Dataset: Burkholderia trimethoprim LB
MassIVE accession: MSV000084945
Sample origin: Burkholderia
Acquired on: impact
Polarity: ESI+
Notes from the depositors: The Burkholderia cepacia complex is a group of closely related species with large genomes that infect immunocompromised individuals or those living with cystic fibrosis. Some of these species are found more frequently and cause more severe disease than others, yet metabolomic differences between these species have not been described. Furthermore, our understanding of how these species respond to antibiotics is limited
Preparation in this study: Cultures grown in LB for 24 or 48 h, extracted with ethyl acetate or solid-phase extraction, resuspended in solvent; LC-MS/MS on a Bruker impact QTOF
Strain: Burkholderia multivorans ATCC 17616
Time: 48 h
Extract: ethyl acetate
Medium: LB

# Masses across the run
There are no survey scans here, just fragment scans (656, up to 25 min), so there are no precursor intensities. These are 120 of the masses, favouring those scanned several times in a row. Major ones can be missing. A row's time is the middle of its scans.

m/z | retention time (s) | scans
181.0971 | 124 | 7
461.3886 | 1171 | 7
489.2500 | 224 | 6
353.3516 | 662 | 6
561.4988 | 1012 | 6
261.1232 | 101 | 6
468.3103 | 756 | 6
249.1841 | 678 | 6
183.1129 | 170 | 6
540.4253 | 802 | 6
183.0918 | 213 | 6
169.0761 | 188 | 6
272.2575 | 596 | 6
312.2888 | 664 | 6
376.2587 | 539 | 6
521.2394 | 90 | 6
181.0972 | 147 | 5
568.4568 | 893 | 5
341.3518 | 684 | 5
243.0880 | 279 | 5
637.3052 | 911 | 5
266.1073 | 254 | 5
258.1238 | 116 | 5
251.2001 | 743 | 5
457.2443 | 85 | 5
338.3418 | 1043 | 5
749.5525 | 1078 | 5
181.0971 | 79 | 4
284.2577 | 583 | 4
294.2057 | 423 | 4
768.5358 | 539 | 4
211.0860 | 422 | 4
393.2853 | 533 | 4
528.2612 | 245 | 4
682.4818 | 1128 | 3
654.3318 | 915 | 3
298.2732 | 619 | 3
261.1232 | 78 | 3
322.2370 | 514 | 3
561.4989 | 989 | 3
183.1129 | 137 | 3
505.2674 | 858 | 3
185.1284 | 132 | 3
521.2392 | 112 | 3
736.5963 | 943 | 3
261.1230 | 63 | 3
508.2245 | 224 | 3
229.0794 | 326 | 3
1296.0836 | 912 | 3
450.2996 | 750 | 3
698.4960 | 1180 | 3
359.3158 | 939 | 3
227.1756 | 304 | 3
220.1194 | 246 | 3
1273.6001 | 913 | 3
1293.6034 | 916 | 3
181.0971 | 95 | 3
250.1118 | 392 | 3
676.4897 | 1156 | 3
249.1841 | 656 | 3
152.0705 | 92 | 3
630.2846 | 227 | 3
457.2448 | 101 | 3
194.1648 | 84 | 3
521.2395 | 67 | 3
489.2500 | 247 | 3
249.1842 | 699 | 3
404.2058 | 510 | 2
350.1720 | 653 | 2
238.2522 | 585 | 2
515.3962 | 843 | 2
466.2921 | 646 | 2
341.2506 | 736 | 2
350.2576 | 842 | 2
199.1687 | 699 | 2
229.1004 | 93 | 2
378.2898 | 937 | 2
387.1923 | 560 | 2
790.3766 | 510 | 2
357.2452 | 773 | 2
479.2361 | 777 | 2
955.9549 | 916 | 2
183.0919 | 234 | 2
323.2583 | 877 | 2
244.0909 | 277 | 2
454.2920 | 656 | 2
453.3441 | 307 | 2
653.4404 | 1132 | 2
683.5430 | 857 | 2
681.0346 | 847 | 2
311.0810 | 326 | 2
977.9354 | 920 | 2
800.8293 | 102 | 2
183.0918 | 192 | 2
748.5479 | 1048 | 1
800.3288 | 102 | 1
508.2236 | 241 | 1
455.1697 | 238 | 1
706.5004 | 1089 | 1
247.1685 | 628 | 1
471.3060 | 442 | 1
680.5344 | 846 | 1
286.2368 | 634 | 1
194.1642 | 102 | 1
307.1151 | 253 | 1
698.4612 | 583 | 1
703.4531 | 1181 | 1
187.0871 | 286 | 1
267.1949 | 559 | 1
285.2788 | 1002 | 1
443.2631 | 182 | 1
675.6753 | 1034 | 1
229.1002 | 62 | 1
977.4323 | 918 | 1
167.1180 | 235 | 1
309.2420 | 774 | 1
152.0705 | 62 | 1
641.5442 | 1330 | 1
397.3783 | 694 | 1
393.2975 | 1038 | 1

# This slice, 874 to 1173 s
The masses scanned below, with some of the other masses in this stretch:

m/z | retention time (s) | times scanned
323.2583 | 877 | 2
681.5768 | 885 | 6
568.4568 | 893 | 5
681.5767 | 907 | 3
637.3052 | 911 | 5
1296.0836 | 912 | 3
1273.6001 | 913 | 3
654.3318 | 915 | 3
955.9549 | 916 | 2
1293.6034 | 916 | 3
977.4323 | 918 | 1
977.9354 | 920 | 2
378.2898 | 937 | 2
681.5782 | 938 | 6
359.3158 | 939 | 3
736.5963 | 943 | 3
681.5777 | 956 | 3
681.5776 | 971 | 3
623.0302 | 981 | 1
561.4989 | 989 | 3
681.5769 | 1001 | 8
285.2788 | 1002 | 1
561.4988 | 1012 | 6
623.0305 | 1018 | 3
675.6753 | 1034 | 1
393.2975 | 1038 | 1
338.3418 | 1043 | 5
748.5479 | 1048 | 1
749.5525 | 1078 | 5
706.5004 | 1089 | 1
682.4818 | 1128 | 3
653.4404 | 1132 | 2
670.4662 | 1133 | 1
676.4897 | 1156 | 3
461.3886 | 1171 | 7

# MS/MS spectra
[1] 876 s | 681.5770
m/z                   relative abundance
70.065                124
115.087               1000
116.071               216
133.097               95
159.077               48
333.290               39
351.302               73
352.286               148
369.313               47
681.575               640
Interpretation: [M+H]+ of C40H76N2O6; a weak lead is CCCCCCCCCCCCCC(CC(=O)NC(CCCN)C(=O)O)OC(=O)CC(O)CCCCCCCC1CC1CCCCCC or something close to it. Class: Carboxylic acids and derivatives.
Peak assignments:
m/z 70.065 C4H8N+
m/z 115.087 C5H11N2O+
m/z 116.071 C5H10NO2+
m/z 133.097 C5H13N2O2+
m/z 159.077 C6H11N2O3+
m/z 352.286 C21H38NO3+
m/z 681.575 C40H77N2O6+ precursor

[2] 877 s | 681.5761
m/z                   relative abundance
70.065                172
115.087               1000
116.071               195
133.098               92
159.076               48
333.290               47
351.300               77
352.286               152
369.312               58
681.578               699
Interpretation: [M+H]+ of C40H76N2O6; a weak lead is CCCCCCCCCCCCCC(CC(=O)NC(CCCN)C(=O)O)OC(=O)CC(O)CCCCCCCC1CC1CCCCCC or something close to it. Class: Carboxylic acids and derivatives.
Peak assignments:
m/z 70.065 C4H8N+
m/z 115.087 C5H11N2O+
m/z 116.071 C5H10NO2+
m/z 133.098 C5H13N2O2+
m/z 159.076 C6H11N2O3+
m/z 333.290 C21H37N2O+
m/z 351.300 C21H39N2O2+
m/z 352.286 C21H38NO3+
m/z 681.578 C40H77N2O6+ precursor

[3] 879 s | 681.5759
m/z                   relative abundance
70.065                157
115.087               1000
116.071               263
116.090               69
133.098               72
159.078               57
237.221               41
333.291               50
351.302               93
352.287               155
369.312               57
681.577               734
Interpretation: [M+H]+ of C40H76N2O6; a weak lead is CCCCCCCCCCCCCC(CC(=O)NC(CCCN)C(=O)O)OC(=O)CC(O)CCCCCCCC1CC1CCCCCC or something close to it. Class: Carboxylic acids and derivatives.
Peak assignments:
m/z 70.065 C4H8N+
m/z 115.087 C5H11N2O+
m/z 116.071 C5H10NO2+
m/z 133.098 C5H13N2O2+
m/z 237.221 C16H29O+
m/z 333.291 C21H37N2O+
m/z 681.577 C40H77N2O6+ precursor

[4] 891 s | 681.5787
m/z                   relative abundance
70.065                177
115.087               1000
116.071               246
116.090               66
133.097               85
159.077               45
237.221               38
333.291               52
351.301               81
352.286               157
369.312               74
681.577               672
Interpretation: [M+H]+ of C40H76N2O6; a weak lead is CCCCCCCCCCCCCC(CC(=O)NC(CCCN)C(=O)O)OC(=O)CC(O)CCCCCCCC1CC1CCCCCC or something close to it.
Peak assignments:
m/z 70.065 C4H8N+
m/z 115.087 C5H11N2O+
m/z 116.071 C5H10NO2+
m/z 133.097 C5H13N2O2+
m/z 159.077 C6H11N2O3+
m/z 333.291 C21H37N2O+
m/z 351.301 C21H39N2O2+
m/z 352.286 C21H38NO3+
m/z 681.577 C40H77N2O6+ precursor

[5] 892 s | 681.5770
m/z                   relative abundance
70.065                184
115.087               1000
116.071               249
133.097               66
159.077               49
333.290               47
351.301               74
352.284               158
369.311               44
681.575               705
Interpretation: [M+H]+ of C40H76N2O6; a weak lead is CCCCCCCCCCCCCC(CC(=O)NC(CCCN)C(=O)O)OC(=O)CC(O)CCCCCCCC1CC1CCCCCC or something close to it. Class: Carboxylic acids and derivatives.
Peak assignments:
m/z 70.065 C4H8N+
m/z 115.087 C5H11N2O+
m/z 116.071 C5H10NO2+
m/z 133.097 C5H13N2O2+
m/z 159.077 C6H11N2O3+
m/z 333.290 C21H37N2O+
m/z 351.301 C21H39N2O2+
m/z 352.284 C21H38NO3+
m/z 369.311 C21H41N2O3+
m/z 681.575 C40H77N2O6+ precursor

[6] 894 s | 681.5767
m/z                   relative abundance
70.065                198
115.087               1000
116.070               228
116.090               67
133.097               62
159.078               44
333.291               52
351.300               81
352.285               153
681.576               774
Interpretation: [M+H]+ of C40H76N2O6; a weak lead is CCCCCCCCCCCCCC(CC(=O)NC(CCCN)C(=O)O)OC(=O)CC(O)CCCCCCCC1CC1CCCCCC or something close to it. Class: Carboxylic acids and derivatives.
Peak assignments:
m/z 70.065 C4H8N+
m/z 115.087 C5H11N2O+
m/z 116.070 C5H10NO2+
m/z 133.097 C5H13N2O2+
m/z 159.078 C6H11N2O3+
m/z 333.291 C21H37N2O+
m/z 351.300 C21H39N2O2+
m/z 352.285 C21H38NO3+
m/z 681.576 C40H77N2O6+ precursor

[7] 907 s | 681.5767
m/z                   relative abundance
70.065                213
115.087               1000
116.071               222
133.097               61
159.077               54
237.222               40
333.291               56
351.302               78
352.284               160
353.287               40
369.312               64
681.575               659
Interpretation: [M+H]+ of C40H76N2O6; a weak lead is CCCCCCCCCCCCCC(CC(=O)NC(CCCN)C(=O)O)OC(=O)CC(O)CCCCCCCC1CC1CCCCCC or something close to it. Class: Carboxylic acids and derivatives.
Peak assignments:
m/z 70.065 C4H8N+
m/z 115.087 C5H11N2O+
m/z 116.071 C5H10NO2+
m/z 133.097 C5H13N2O2+
m/z 159.077 C6H11N2O3+
m/z 237.222 C16H29O+
m/z 333.291 C21H37N2O+
m/z 352.284 C21H38NO3+
m/z 369.312 C21H41N2O3+
m/z 681.575 C40H77N2O6+ precursor

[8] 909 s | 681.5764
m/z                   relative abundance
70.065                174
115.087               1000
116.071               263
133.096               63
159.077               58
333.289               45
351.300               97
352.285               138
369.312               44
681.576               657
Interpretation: [M+H]+ of C40H76N2O6; a weak lead is CCCCCCCCCCCCCC(CC(=O)NC(CCCN)C(=O)O)OC(=O)CC(O)CCCCCCCC1CC1CCCCCC or something close to it. Class: Carboxylic acids and derivatives.
Peak assignments:
m/z 70.065 C4H8N+
m/z 115.087 C5H11N2O+
m/z 116.071 C5H10NO2+
m/z 133.096 C5H13N2O2+
m/z 159.077 C6H11N2O3+
m/z 333.289 C21H37N2O+
m/z 351.300 C21H39N2O2+
m/z 352.285 C21H38NO3+
m/z 369.312 C21H41N2O3+
m/z 681.576 C40H77N2O6+ precursor

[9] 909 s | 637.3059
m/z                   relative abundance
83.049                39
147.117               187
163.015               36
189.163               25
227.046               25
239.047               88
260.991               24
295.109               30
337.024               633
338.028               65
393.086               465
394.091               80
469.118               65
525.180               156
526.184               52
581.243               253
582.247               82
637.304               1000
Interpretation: Best ion formula, uncertain: C33H51O8P2+.
Peak assignments:
m/z 83.049 C5H7O+
m/z 147.117 C11H15+
m/z 163.015 C5H8O4P+
m/z 239.047 C11H12O4P+
m/z 393.086 C15H23O8P2+
m/z 469.118 C21H27O8P2+
m/z 525.180 C25H35O8P2+
m/z 581.243 C29H43O8P2+ (C4H8 lost)
m/z 637.304 C33H51O8P2+ precursor

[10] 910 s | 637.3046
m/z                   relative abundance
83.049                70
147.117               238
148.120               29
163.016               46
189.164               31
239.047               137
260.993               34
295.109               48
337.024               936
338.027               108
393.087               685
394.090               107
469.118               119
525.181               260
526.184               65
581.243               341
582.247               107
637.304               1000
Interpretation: Best ion formula, uncertain: C33H51O8P2+.
Peak assignments:
m/z 83.049 C5H7O+
m/z 147.117 C11H15+
m/z 163.016 C5H8O4P+
m/z 239.047 C11H12O4P+
m/z 393.087 C15H23O8P2+
m/z 469.118 C21H27O8P2+
m/z 525.181 C25H35O8P2+
m/z 581.243 C29H43O8P2+ (C4H8 lost)
m/z 637.304 C33H51O8P2+ precursor

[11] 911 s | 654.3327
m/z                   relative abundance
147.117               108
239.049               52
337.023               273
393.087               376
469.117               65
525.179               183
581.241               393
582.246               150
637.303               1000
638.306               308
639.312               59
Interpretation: Best ion formula, uncertain: C33H54NO8P2+. This spectrum alone may not be enough to confirm it.
Structure candidates for C33H50O8P2 [M+NH4]+, most likely first:
CC(C)(C)c1ccc(OP2(=O)OCC3(CO2)COP(=O)(Oc2ccc(C(C)(C)C)cc2C(C)(C)C)OC3)c(C(C)(C)C)c1 (0.30)
not listed (0.70)
Peak assignments:
m/z 147.117 C11H15+
m/z 393.087 C15H23O8P2+
m/z 469.117 C21H27O8P2+
m/z 525.179 C25H35O8P2+
m/z 581.241 C29H43O8P2+ (C4H11N lost)
m/z 637.303 C33H51O8P2+ (NH3 lost)

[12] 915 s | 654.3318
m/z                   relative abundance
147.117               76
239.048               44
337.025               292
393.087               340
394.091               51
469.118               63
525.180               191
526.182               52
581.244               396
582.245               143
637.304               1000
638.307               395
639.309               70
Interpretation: Best ion formula, uncertain: C33H54NO8P2+. This spectrum alone may not be enough to confirm it.
Structure candidates for C33H50O8P2 [M+NH4]+, most likely first:
CC(C)(C)c1ccc(OP2(=O)OCC3(CO2)COP(=O)(Oc2ccc(C(C)(C)C)cc2C(C)(C)C)OC3)c(C(C)(C)C)c1 (0.30)
not listed (0.70)
Peak assignments:
m/z 147.117 C11H15+
m/z 393.087 C15H23O8P2+
m/z 469.118 C21H27O8P2+
m/z 525.180 C25H35O8P2+
m/z 581.244 C29H43O8P2+ (C4H11N lost)
m/z 637.304 C33H51O8P2+ (NH3 lost)

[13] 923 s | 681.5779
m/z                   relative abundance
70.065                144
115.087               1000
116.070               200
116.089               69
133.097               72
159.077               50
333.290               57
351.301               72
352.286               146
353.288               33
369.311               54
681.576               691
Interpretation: [M+H]+ of C40H76N2O6; a weak lead is CCCCCCCCCCCCCC(CC(=O)NC(CCCN)C(=O)O)OC(=O)CC(O)CCCCCCCC1CC1CCCCCC or something close to it. Class: Carboxylic acids and derivatives.
Peak assignments:
m/z 70.065 C4H8N+
m/z 115.087 C5H11N2O+
m/z 116.070 C5H10NO2+
m/z 133.097 C5H13N2O2+
m/z 159.077 C6H11N2O3+
m/z 333.290 C21H37N2O+
m/z 351.301 C21H39N2O2+
m/z 352.286 C21H38NO3+
m/z 369.311 C21H41N2O3+
m/z 681.576 C40H77N2O6+ precursor

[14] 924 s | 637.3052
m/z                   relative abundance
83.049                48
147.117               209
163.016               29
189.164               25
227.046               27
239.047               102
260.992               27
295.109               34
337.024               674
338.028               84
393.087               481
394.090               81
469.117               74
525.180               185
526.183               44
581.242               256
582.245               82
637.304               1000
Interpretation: Best ion formula, uncertain: C33H51O8P2+.
Peak assignments:
m/z 83.049 C5H7O+
m/z 147.117 C11H15+
m/z 163.016 C5H8O4P+
m/z 393.087 C15H23O8P2+
m/z 469.117 C21H27O8P2+
m/z 525.180 C25H35O8P2+
m/z 581.242 C29H43O8P2+ (C4H8 lost)
m/z 637.304 C33H51O8P2+ precursor

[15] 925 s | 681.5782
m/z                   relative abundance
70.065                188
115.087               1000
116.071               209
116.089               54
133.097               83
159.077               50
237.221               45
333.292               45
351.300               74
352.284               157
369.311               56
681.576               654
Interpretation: [M+H]+ of C40H76N2O6; a weak lead is CCCCCCCCCCCCCC(CC(=O)NC(CCCN)C(=O)O)OC(=O)CC(O)CCCCCCCC1CC1CCCCCC or something close to it.
Peak assignments:
m/z 70.065 C4H8N+
m/z 115.087 C5H11N2O+
m/z 116.071 C5H10NO2+
m/z 133.097 C5H13N2O2+
m/z 159.077 C6H11N2O3+
m/z 237.221 C16H29O+
m/z 333.292 C21H37N2O+
m/z 351.300 C21H39N2O2+
m/z 352.284 C21H38NO3+
m/z 369.311 C21H41N2O3+
m/z 681.576 C40H77N2O6+ precursor

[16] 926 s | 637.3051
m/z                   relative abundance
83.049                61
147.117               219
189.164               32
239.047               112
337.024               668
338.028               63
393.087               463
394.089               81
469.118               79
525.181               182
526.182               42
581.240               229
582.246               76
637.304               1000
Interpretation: Ion C33H51O8P2+, likely [M+H]+ of C33H50O8P2; structure open.
Structure candidates for C33H50O8P2 [M+H]+, most likely first:
CC(C)(C)c1ccc(OP2(=O)OCC3(CO2)COP(=O)(Oc2ccc(C(C)(C)C)cc2C(C)(C)C)OC3)c(C(C)(C)C)c1 (0.48)
not listed (0.52)
Peak assignments:
m/z 83.049 C5H7O+
m/z 147.117 C11H15+
m/z 189.164 C14H21+
m/z 239.047 C11H12O4P+
m/z 393.087 C15H23O8P2+
m/z 469.118 C21H27O8P2+
m/z 525.181 C25H35O8P2+
m/z 581.240 C29H43O8P2+ (C4H8 lost)
m/z 637.304 C33H51O8P2+ precursor

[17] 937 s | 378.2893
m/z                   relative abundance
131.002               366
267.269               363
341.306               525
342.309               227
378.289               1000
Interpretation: Best ion formula, uncertain: C23H41NOP+. Possibly formed in the source.

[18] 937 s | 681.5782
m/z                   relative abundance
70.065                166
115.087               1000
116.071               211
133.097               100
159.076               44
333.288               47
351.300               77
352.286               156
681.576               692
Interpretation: [M+H]+ of C40H76N2O6; a weak lead is CCCCCCCCCCCCCC(CC(=O)NC(CCCN)C(=O)O)OC(=O)CC(O)CCCCCCCC1CC1CCCCCC or something close to it.
Peak assignments:
m/z 70.065 C4H8N+
m/z 115.087 C5H11N2O+
m/z 116.071 C5H10NO2+
m/z 133.097 C5H13N2O2+
m/z 159.076 C6H11N2O3+
m/z 333.288 C21H37N2O+
m/z 351.300 C21H39N2O2+
m/z 352.286 C21H38NO3+
m/z 681.576 C40H77N2O6+ precursor

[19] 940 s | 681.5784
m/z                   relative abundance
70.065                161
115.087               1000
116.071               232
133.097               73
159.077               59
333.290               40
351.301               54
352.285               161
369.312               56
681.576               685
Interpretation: [M+H]+ of C40H76N2O6; a weak lead is CCCCCCCCCCCCCC(CC(=O)NC(CCCN)C(=O)O)OC(=O)CC(O)CCCCCCCC1CC1CCCCCC or something close to it. Class: Carboxylic acids and derivatives.
Peak assignments:
m/z 70.065 C4H8N+
m/z 115.087 C5H11N2O+
m/z 116.071 C5H10NO2+
m/z 133.097 C5H13N2O2+
m/z 159.077 C6H11N2O3+
m/z 333.290 C21H37N2O+
m/z 351.301 C21H39N2O2+
m/z 352.285 C21H38NO3+
m/z 681.576 C40H77N2O6+ precursor

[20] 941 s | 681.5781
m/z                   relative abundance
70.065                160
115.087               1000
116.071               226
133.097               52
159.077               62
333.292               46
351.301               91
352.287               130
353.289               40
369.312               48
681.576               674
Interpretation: [M+H]+ of C40H76N2O6; a weak lead is CCCCCCCCCCCCCC(CC(=O)NC(CCCN)C(=O)O)OC(=O)CC(O)CCCCCCCC1CC1CCCCCC or something close to it. Class: Carboxylic acids and derivatives.
Peak assignments:
m/z 70.065 C4H8N+
m/z 115.087 C5H11N2O+
m/z 116.071 C5H10NO2+
m/z 133.097 C5H13N2O2+
m/z 159.077 C6H11N2O3+
m/z 333.292 C21H37N2O+
m/z 352.287 C21H38NO3+
m/z 681.576 C40H77N2O6+ precursor

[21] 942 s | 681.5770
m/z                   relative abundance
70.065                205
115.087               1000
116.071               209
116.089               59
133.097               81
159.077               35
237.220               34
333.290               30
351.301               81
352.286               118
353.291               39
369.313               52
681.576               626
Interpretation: [M+H]+ of C40H76N2O6; a weak lead is CCCCCCCCCCCCCC(CC(=O)NC(CCCN)C(=O)O)OC(=O)CC(O)CCCCCCCC1CC1CCCCCC or something close to it. Class: Carboxylic acids and derivatives.
Peak assignments:
m/z 70.065 C4H8N+
m/z 115.087 C5H11N2O+
m/z 116.071 C5H10NO2+
m/z 133.097 C5H13N2O2+
m/z 351.301 C21H39N2O2+
m/z 352.286 C21H38NO3+
m/z 681.576 C40H77N2O6+ precursor

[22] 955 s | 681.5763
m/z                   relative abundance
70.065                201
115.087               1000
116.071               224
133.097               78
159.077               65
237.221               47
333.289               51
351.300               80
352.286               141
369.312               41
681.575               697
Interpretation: [M+H]+ of C40H76N2O6; a weak lead is CCCCCCCCCCCCCC(CC(=O)NC(CCCN)C(=O)O)OC(=O)CC(O)CCCCCCCC1CC1CCCCCC or something close to it. Class: Carboxylic acids and derivatives.
Peak assignments:
m/z 70.065 C4H8N+
m/z 115.087 C5H11N2O+
m/z 116.071 C5H10NO2+
m/z 133.097 C5H13N2O2+
m/z 159.077 C6H11N2O3+
m/z 237.221 C16H29O+
m/z 333.289 C21H37N2O+
m/z 351.300 C21H39N2O2+
m/z 352.286 C21H38NO3+
m/z 681.575 C40H77N2O6+ precursor

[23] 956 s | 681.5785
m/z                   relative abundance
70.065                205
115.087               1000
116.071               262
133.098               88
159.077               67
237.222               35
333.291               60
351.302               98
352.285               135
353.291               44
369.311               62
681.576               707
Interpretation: [M+H]+ of C40H76N2O6; a weak lead is CCCCCCCCCCCCCC(CC(=O)NC(CCCN)C(=O)O)OC(=O)CC(O)CCCCCCCC1CC1CCCCCC or something close to it.
Peak assignments:
m/z 70.065 C4H8N+
m/z 115.087 C5H11N2O+
m/z 116.071 C5H10NO2+
m/z 133.098 C5H13N2O2+
m/z 159.077 C6H11N2O3+
m/z 333.291 C21H37N2O+
m/z 352.285 C21H38NO3+
m/z 369.311 C21H41N2O3+
m/z 681.576 C40H77N2O6+ precursor

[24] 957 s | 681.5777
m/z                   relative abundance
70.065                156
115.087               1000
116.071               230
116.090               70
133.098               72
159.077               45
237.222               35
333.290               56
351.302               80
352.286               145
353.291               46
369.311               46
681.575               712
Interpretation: [M+H]+ of C40H76N2O6; a weak lead is CCCCCCCCCCCCCC(CC(=O)NC(CCCN)C(=O)O)OC(=O)CC(O)CCCCCCCC1CC1CCCCCC or something close to it. Class: Carboxylic acids and derivatives.
Peak assignments:
m/z 70.065 C4H8N+
m/z 115.087 C5H11N2O+
m/z 116.071 C5H10NO2+
m/z 133.098 C5H13N2O2+
m/z 159.077 C6H11N2O3+
m/z 333.290 C21H37N2O+
m/z 352.286 C21H38NO3+
m/z 369.311 C21H41N2O3+
m/z 681.575 C40H77N2O6+ precursor

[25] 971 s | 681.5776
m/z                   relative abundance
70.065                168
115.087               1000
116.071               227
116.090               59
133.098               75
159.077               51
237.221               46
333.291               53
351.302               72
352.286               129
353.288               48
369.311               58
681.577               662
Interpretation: [M+H]+ of C40H76N2O6; a weak lead is CCCCCCCCCCCCCC(CC(=O)NC(CCCN)C(=O)O)OC(=O)CC(O)CCCCCCCC1CC1CCCCCC or something close to it. Class: Carboxylic acids and derivatives.
Peak assignments:
m/z 70.065 C4H8N+
m/z 115.087 C5H11N2O+
m/z 116.071 C5H10NO2+
m/z 133.098 C5H13N2O2+
m/z 159.077 C6H11N2O3+
m/z 237.221 C16H29O+
m/z 333.291 C21H37N2O+
m/z 352.286 C21H38NO3+
m/z 369.311 C21H41N2O3+
m/z 681.577 C40H77N2O6+ precursor

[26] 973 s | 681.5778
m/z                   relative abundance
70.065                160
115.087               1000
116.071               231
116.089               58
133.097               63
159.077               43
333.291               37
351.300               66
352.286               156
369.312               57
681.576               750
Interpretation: [M+H]+ of C40H76N2O6; a weak lead is CCCCCCCCCCCCCC(CC(=O)NC(CCCN)C(=O)O)OC(=O)CC(O)CCCCCCCC1CC1CCCCCC or something close to it. Class: Carboxylic acids and derivatives.
Peak assignments:
m/z 70.065 C4H8N+
m/z 115.087 C5H11N2O+
m/z 116.071 C5H10NO2+
m/z 133.097 C5H13N2O2+
m/z 159.077 C6H11N2O3+
m/z 351.300 C21H39N2O2+
m/z 352.286 C21H38NO3+
m/z 681.576 C40H77N2O6+ precursor

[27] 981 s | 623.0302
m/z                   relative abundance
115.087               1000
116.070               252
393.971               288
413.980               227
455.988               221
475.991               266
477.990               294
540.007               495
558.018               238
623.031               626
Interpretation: By mass alone: 116.070 C5H10NO2+, 115.087 C5H11N2O+.

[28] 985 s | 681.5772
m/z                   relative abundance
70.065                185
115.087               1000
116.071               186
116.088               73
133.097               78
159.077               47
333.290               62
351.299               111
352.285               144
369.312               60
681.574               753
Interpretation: [M+H]+ of C40H76N2O6; a weak lead is CCCCCCCCCCCCCC(CC(=O)NC(CCCN)C(=O)O)OC(=O)CC(O)CCCCCCCC1CC1CCCCCC or something close to it. Class: Carboxylic acids and derivatives.
Peak assignments:
m/z 70.065 C4H8N+
m/z 115.087 C5H11N2O+
m/z 116.071 C5H10NO2+
m/z 133.097 C5H13N2O2+
m/z 159.077 C6H11N2O3+
m/z 333.290 C21H37N2O+
m/z 351.299 C21H39N2O2+
m/z 352.285 C21H38NO3+
m/z 369.312 C21H41N2O3+
m/z 681.574 C40H77N2O6+ precursor

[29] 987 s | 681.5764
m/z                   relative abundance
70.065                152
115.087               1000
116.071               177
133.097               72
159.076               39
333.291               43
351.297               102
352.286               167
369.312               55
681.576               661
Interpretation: [M+H]+ of C40H76N2O6; a weak lead is CCCCCCCCCCCCCC(CC(=O)NC(CCCN)C(=O)O)OC(=O)CC(O)CCCCCCCC1CC1CCCCCC or something close to it. Class: Carboxylic acids and derivatives.
Peak assignments:
m/z 70.065 C4H8N+
m/z 115.087 C5H11N2O+
m/z 116.071 C5H10NO2+
m/z 133.097 C5H13N2O2+
m/z 333.291 C21H37N2O+
m/z 352.286 C21H38NO3+
m/z 369.312 C21H41N2O3+
m/z 681.576 C40H77N2O6+ precursor

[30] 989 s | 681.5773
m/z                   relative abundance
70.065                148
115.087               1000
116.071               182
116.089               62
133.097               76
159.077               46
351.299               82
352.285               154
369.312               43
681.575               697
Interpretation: [M+H]+ of C40H76N2O6; a weak lead is CCCCCCCCCCCCCC(CC(=O)NC(CCCN)C(=O)O)OC(=O)CC(O)CCCCCCCC1CC1CCCCCC or something close to it. Class: Carboxylic acids and derivatives.
Peak assignments:
m/z 70.065 C4H8N+
m/z 115.087 C5H11N2O+
m/z 116.071 C5H10NO2+
m/z 133.097 C5H13N2O2+
m/z 159.077 C6H11N2O3+
m/z 351.299 C21H39N2O2+
m/z 352.285 C21H38NO3+
m/z 681.575 C40H77N2O6+ precursor

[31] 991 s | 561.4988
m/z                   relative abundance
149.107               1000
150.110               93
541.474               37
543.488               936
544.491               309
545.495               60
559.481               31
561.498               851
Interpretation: Best ion formula, uncertain: C35H65N2O3+.
Peak assignments:
m/z 149.107 C9H13N2+
m/z 543.488 C35H63N2O2+ (H2O lost)
m/z 561.498 C35H65N2O3+ precursor

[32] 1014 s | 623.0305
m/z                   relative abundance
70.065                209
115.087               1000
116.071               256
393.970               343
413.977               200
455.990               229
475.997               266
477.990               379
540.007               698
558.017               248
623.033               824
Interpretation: By mass alone: 116.071 C5H10NO2+, 115.087 C5H11N2O+, 70.065 C4H8N+. Possible markers: 70.065 (proline immonium).

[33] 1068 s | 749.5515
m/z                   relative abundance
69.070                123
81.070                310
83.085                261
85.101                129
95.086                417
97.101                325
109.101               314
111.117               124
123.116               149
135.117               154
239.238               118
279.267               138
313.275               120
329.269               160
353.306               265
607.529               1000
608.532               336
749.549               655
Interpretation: By mass alone: 135.117 C10H15+, 111.117 C8H15+, 109.101 C8H13+, 97.101 C7H13+, 95.086 C7H11+, 85.101 C6H13+, 83.085 C6H11+, 81.070 C6H9+, 69.070 C5H9+. Tentative formulas, best first: C44H77O9+ 0.09.

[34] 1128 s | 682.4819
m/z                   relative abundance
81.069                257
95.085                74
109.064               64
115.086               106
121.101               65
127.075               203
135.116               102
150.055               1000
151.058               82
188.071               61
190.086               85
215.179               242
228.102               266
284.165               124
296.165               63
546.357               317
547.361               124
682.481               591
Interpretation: By mass alone: 121.101 C9H13+, 115.086 C5H11N2O+, 95.085 C7H11+. Tentative formulas, best first: C45H64NO4+ 0.13.

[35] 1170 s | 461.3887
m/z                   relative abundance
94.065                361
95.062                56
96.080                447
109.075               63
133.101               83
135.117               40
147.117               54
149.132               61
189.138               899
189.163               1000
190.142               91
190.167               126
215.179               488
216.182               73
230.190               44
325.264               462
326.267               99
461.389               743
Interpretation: Best ion formula, uncertain: C32H49N2+.
Peak assignments:
m/z 94.065 C6H8N+
m/z 96.080 C6H10N+
m/z 109.075 C6H9N2+
m/z 133.101 C10H13+
m/z 147.117 C11H15+
m/z 149.132 C11H17+
m/z 189.138 C12H17N2+
m/z 189.163 C14H21+
m/z 215.179 C16H23+
m/z 230.190 C16H24N+
m/z 325.264 C22H33N2+
m/z 461.389 C32H49N2+ precursor

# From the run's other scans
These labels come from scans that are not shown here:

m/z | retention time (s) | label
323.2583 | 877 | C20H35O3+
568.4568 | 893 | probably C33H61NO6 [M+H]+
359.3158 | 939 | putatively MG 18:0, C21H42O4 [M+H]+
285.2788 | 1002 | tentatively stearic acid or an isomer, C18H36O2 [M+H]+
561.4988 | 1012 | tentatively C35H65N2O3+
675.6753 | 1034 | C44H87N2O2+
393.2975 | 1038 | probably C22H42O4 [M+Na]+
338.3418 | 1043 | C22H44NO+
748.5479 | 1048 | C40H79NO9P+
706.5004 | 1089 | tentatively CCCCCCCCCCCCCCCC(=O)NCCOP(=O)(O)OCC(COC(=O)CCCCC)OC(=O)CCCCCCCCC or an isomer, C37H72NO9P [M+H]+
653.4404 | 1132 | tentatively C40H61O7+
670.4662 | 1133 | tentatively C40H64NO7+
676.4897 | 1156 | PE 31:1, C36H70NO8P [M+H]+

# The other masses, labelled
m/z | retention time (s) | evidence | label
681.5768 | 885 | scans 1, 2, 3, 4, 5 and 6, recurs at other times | tentatively CCCCCCCCCCCCCC(CC(=O)NC(CCCN)C(=O)O)OC(=O)CC(O)CCCCCCCC1CC1CCCCCC or an isomer, C40H76N2O6 [M+H]+ (perhaps background, or a peak's tail)
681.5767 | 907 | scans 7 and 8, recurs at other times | tentatively CCCCCCCCCCCCCC(CC(=O)NC(CCCN)C(=O)O)OC(=O)CC(O)CCCCCCCC1CC1CCCCCC or an isomer, C40H76N2O6 [M+H]+ (perhaps background, or a peak's tail)
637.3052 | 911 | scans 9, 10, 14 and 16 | probably C33H50O8P2 [M+H]+
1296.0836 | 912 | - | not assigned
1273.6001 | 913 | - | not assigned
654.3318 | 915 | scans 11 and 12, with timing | probably [M+NH4]+ of the molecule that gives 637.3052 (C33H50O8P2)
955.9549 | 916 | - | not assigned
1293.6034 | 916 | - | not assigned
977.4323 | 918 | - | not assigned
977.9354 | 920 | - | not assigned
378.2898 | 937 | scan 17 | tentatively C23H41NOP+
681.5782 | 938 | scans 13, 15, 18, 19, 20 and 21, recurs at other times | tentatively CCCCCCCCCCCCCC(CC(=O)NC(CCCN)C(=O)O)OC(=O)CC(O)CCCCCCCC1CC1CCCCCC or an isomer, C40H76N2O6 [M+H]+ (perhaps background, or a peak's tail)
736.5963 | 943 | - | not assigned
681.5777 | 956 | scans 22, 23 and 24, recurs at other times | tentatively CCCCCCCCCCCCCC(CC(=O)NC(CCCN)C(=O)O)OC(=O)CC(O)CCCCCCCC1CC1CCCCCC or an isomer, C40H76N2O6 [M+H]+ (perhaps background, or a peak's tail)
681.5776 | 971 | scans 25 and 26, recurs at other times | tentatively CCCCCCCCCCCCCC(CC(=O)NC(CCCN)C(=O)O)OC(=O)CC(O)CCCCCCCC1CC1CCCCCC or an isomer, C40H76N2O6 [M+H]+ (perhaps background, or a peak's tail)
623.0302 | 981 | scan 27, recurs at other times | not assigned (perhaps background, or a peak's tail)
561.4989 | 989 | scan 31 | tentatively C35H65N2O3+
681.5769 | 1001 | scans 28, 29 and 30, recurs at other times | tentatively CCCCCCCCCCCCCC(CC(=O)NC(CCCN)C(=O)O)OC(=O)CC(O)CCCCCCCC1CC1CCCCCC or an isomer, C40H76N2O6 [M+H]+ (perhaps background, or a peak's tail)
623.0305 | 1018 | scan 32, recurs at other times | not assigned (perhaps background, or a peak's tail)
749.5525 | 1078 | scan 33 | not assigned
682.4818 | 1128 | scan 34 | not assigned
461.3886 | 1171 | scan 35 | tentatively C32H49N2+

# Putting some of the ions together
- At 911 s, 2 masses probably come from one molecule, C33H50O8P2: 637.3052 [M+H]+ and 654.3318 [M+NH4]+.